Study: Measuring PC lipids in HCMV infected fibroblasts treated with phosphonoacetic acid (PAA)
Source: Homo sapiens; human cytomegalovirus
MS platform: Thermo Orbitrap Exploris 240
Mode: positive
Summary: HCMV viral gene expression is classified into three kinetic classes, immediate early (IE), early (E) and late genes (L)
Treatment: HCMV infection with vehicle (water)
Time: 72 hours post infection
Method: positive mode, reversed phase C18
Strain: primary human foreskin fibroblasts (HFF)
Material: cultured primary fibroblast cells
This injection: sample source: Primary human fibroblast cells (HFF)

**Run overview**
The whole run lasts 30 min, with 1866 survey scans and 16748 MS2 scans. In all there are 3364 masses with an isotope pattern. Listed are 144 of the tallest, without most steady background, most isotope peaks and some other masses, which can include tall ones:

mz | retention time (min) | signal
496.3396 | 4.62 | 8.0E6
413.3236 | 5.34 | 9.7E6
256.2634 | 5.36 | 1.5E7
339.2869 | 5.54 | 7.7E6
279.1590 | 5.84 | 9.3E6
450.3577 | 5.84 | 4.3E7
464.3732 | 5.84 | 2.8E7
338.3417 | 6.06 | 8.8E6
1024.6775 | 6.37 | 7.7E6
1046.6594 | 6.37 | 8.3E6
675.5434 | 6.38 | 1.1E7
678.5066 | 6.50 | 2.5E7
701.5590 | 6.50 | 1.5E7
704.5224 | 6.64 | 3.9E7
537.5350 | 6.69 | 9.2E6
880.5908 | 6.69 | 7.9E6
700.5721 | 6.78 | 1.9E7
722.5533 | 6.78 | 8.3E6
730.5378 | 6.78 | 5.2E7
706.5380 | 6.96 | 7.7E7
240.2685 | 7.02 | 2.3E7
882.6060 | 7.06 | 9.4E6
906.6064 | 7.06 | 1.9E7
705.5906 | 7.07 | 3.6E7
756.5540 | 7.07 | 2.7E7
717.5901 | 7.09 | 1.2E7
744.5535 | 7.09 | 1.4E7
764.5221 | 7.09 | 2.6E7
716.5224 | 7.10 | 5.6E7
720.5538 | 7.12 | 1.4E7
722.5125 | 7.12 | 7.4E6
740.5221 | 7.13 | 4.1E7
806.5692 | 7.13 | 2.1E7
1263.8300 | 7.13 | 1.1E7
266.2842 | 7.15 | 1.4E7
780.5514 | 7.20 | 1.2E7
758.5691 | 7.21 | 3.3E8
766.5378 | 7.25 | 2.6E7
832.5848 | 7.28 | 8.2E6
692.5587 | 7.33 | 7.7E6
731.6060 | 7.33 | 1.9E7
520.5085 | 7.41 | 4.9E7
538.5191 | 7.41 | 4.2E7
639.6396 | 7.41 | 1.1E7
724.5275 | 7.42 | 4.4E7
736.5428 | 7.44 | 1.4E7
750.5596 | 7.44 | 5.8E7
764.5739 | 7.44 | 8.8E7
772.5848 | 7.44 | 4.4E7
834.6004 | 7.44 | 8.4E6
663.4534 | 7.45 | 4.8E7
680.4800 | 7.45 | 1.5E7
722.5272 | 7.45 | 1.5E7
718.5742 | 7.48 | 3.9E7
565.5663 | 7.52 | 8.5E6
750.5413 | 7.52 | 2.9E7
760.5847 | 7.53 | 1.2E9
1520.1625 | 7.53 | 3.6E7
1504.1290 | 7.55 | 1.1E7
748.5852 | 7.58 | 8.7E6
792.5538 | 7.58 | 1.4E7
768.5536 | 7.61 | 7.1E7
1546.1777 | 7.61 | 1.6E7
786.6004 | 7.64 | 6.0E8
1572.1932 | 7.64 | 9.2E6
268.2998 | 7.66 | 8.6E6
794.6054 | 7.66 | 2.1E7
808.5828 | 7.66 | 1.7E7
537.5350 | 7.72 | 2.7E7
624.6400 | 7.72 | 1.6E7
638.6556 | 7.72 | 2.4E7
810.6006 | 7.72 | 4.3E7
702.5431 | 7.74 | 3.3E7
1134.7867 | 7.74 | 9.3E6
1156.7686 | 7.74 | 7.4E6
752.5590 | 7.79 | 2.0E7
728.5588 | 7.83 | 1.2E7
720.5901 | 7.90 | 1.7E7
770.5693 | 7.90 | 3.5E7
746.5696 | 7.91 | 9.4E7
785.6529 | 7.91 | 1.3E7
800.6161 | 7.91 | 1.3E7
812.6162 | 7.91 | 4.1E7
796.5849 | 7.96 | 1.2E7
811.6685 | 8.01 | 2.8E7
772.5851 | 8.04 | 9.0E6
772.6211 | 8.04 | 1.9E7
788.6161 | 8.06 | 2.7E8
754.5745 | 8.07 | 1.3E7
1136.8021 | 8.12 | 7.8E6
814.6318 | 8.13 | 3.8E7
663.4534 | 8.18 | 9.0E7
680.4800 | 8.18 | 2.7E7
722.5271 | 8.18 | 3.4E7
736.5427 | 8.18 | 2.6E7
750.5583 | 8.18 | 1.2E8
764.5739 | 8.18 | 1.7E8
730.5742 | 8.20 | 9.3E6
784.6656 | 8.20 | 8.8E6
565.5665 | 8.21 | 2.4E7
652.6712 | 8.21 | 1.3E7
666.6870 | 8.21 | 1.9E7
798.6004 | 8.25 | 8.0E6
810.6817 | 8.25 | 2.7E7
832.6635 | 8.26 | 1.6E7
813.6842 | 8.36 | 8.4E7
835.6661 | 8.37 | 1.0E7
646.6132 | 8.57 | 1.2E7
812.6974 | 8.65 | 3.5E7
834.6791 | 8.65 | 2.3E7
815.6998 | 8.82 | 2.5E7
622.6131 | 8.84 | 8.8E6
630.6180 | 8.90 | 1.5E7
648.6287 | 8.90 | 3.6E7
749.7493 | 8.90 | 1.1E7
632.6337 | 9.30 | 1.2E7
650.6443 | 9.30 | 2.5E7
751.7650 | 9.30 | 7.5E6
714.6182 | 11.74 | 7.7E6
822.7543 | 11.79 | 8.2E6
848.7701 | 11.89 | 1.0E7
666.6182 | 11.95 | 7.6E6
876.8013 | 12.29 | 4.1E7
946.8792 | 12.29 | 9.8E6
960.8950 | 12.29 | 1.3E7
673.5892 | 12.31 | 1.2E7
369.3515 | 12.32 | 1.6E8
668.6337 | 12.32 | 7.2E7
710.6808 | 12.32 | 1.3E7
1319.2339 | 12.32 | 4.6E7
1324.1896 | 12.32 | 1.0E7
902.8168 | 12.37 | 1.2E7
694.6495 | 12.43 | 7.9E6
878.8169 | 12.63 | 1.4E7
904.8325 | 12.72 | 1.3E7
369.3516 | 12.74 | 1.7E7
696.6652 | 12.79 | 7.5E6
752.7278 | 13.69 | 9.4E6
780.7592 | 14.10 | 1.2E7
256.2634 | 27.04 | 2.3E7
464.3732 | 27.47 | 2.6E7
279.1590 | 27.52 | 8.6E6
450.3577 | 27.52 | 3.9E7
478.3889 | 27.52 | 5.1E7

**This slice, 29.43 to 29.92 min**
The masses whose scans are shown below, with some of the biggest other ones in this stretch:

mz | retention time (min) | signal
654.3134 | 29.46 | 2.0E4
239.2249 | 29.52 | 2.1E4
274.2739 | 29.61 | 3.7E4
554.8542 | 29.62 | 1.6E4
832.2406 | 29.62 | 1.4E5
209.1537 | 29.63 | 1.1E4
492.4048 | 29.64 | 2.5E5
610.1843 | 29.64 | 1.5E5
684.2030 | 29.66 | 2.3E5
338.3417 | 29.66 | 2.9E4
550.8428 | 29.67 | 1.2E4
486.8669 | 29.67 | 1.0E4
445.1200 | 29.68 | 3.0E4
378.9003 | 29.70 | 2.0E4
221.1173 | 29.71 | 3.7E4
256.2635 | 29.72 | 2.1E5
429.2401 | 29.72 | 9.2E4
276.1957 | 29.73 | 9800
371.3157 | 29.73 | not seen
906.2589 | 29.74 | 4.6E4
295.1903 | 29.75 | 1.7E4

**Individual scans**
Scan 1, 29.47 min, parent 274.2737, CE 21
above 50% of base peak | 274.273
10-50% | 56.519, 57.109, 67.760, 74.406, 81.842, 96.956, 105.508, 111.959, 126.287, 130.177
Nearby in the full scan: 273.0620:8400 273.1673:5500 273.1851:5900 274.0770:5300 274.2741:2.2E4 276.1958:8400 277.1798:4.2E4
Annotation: Tentative composition C16H36NO2+. This scan alone may not settle the call. Some main peaks are unassigned, so the spectrum may be mixed.

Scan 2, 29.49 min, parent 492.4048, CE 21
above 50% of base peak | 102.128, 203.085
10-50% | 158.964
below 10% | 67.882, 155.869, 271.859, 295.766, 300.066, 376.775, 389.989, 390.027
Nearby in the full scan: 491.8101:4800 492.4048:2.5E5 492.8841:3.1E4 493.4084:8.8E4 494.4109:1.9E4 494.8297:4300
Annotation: Tentative composition C30H54NO4+. This scan alone may not settle the call. Estimated probability 0.82.
Peaks:
102.128 = C6H16N+

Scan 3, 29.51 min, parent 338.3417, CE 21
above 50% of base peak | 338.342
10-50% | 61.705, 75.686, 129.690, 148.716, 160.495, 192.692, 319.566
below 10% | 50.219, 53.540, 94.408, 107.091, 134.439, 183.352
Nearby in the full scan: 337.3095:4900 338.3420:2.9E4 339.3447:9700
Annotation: Tentative composition C22H44NO+. This scan alone may not settle the call.

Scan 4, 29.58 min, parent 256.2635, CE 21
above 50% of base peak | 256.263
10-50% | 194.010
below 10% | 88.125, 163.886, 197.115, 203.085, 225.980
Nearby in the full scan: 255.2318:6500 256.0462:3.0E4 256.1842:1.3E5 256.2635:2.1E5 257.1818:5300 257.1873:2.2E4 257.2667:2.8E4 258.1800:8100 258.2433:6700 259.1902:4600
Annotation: Tentative composition C16H34NO+.

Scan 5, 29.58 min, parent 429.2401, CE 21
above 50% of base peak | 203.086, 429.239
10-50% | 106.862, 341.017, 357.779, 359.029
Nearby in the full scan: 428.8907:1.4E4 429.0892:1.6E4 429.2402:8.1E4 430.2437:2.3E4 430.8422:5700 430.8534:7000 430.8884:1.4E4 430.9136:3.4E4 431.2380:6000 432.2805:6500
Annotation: Reads as siloxane background ion. This scan alone may not settle the call. Estimated probability 0.93.

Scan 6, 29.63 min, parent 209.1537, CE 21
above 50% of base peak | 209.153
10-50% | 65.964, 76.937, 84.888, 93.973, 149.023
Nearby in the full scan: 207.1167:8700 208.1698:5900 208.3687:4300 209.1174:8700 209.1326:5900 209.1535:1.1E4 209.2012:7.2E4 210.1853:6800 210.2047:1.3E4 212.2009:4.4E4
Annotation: Tentative composition C13H21O2+. The spectrum may be mixed.

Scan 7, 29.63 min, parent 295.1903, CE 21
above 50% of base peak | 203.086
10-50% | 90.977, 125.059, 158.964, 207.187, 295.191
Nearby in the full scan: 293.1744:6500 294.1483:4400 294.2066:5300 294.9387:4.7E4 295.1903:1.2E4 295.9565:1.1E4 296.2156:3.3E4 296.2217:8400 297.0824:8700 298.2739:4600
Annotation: Tentative composition C17H27O4+. Another ion of the same compound would help confirm this. Some main peaks are unassigned, so the spectrum may be mixed. The spectrum may be mixed.

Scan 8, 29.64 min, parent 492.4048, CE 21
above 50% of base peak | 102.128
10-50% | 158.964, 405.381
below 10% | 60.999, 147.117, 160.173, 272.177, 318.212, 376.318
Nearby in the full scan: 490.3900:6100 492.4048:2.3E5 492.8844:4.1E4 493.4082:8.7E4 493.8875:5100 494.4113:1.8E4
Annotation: [M+H]+ of C30H53NO4; a weak lead is CCCCCCNC(=O)CCC(C)C1CCC2C3C(O)CC4CC(O)CCC4(C)C3CC(O)C12C or something close to it. This scan alone may not settle the call. Estimated probability 0.67.
Chance of each structure for C30H53NO4 [M+H]+:
CCCCCCNC(=O)CCC(C)C1CCC2C3C(O)CC4CC(O)CCC4(C)C3CC(O)C12C, p=36%
CCCCCCNC(=O)CCC(C)C1CCC2C3C(O)C(O)C4CC(O)CCC4(C)C3CCC12C (in silico), p=5%
not listed, p=59%
Peaks:
147.117 = C11H15+
102.128 = C6H16N+

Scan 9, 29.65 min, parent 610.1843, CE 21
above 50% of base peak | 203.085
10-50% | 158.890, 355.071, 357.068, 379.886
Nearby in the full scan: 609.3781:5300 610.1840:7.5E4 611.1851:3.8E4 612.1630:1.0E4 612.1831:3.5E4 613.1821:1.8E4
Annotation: Reads as siloxane background ion. This scan alone may not settle the call. Estimated probability 0.93.

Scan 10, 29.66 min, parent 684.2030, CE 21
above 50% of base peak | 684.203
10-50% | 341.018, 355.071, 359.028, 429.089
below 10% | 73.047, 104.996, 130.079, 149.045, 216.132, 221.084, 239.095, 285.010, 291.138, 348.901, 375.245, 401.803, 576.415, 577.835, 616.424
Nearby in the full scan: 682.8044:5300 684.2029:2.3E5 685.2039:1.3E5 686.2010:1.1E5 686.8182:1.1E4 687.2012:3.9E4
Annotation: Reads as siloxane background ion. Estimated probability 0.95.

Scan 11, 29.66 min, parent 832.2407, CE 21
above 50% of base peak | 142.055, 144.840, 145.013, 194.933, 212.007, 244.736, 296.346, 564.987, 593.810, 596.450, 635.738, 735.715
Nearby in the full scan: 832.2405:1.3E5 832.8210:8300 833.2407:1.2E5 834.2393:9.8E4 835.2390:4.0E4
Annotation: Reads as siloxane background ion. This scan alone may not settle the call. Estimated probability 0.93.

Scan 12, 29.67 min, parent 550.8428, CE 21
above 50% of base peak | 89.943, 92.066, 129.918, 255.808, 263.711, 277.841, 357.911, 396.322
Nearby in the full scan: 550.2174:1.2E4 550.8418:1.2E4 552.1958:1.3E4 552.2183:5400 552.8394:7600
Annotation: Reads as inorganic or metal-containing ion. Estimated probability 0.65.

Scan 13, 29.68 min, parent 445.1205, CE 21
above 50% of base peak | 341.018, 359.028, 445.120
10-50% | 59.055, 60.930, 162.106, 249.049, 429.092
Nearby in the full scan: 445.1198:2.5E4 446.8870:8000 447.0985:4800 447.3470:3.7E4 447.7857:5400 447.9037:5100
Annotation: Reads as siloxane background ion. This scan alone may not settle the call. Estimated probability 0.93.

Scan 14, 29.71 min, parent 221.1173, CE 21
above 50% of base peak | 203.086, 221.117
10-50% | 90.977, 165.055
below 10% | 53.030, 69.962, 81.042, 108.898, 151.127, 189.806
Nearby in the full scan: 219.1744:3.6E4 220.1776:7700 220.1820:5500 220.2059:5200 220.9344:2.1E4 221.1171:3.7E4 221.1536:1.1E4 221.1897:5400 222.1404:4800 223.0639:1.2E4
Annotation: Tentative composition C13H17O3+. Possibly formed in the source.

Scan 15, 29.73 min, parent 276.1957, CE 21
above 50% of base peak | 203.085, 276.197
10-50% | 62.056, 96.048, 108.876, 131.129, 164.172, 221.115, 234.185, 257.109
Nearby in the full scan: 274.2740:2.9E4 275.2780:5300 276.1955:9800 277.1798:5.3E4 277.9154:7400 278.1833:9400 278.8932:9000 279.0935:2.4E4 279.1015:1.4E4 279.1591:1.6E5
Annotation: Ion formula C17H26NO2+; adduct and structure open. This scan alone may not settle the call. Some main peaks are unassigned, so the spectrum may be mixed.

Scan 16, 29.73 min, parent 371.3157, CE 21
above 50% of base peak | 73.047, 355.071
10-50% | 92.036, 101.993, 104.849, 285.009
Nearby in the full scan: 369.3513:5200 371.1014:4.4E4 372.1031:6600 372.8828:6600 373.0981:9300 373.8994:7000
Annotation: Reads as siloxane background ion. Estimated probability 0.95.

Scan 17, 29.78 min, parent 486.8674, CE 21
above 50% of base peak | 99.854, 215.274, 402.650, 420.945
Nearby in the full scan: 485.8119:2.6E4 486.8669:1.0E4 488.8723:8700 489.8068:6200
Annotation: Reads as inorganic or metal-containing ion. Estimated probability 0.65.

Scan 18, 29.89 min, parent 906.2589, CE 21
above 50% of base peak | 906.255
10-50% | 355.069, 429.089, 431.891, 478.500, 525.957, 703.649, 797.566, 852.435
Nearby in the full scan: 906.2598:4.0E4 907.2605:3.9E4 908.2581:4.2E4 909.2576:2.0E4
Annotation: Reads as siloxane background ion. This scan alone may not settle the call. Estimated probability 0.93.

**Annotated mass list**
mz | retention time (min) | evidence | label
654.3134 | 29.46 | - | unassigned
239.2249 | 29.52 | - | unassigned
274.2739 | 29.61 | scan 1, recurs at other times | tentatively C16H36NO2+ (the spectrum may be mixed) (perhaps background, or a peak's tail)
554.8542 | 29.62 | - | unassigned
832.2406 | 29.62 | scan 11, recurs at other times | probably a siloxane background ion (perhaps background, or a peak's tail)
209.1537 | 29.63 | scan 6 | tentatively C13H21O2+ (the spectrum may be mixed)
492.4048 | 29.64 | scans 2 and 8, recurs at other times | tentatively CCCCCCNC(=O)CCC(C)C1CCC2C3C(O)CC4CC(O)CCC4(C)C3CC(O)C12C or an isomer, C30H53NO4 [M+H]+ (perhaps background, or a peak's tail)
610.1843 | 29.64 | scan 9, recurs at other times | probably a siloxane background ion (perhaps background, or a peak's tail)
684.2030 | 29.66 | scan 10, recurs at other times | probably a siloxane background ion (perhaps background, or a peak's tail)
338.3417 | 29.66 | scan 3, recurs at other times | tentatively C22H44NO+ (perhaps background, or a peak's tail)
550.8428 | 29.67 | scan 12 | probably an inorganic or metal-containing ion
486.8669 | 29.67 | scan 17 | probably an inorganic or metal-containing ion
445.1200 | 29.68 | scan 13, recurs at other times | probably a siloxane background ion (perhaps background, or a peak's tail)
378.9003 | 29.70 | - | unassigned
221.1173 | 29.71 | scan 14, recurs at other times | tentatively C13H17O3+ (perhaps background, or a peak's tail)
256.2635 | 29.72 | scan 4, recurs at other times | tentatively C16H34NO+ (perhaps background, or a peak's tail)
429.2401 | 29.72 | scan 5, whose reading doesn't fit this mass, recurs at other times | unassigned (perhaps background, or a peak's tail)
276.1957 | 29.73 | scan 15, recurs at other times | probably C17H26NO2+ (the spectrum may be mixed) (perhaps background, or a peak's tail)
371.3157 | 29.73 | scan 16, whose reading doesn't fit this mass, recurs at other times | unassigned (perhaps background, or a peak's tail)
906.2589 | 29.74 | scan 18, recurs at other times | probably a siloxane background ion (perhaps background, or a peak's tail)
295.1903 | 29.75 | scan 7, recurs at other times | tentatively C17H27O4+ (the spectrum may be mixed) (perhaps background, or a peak's tail)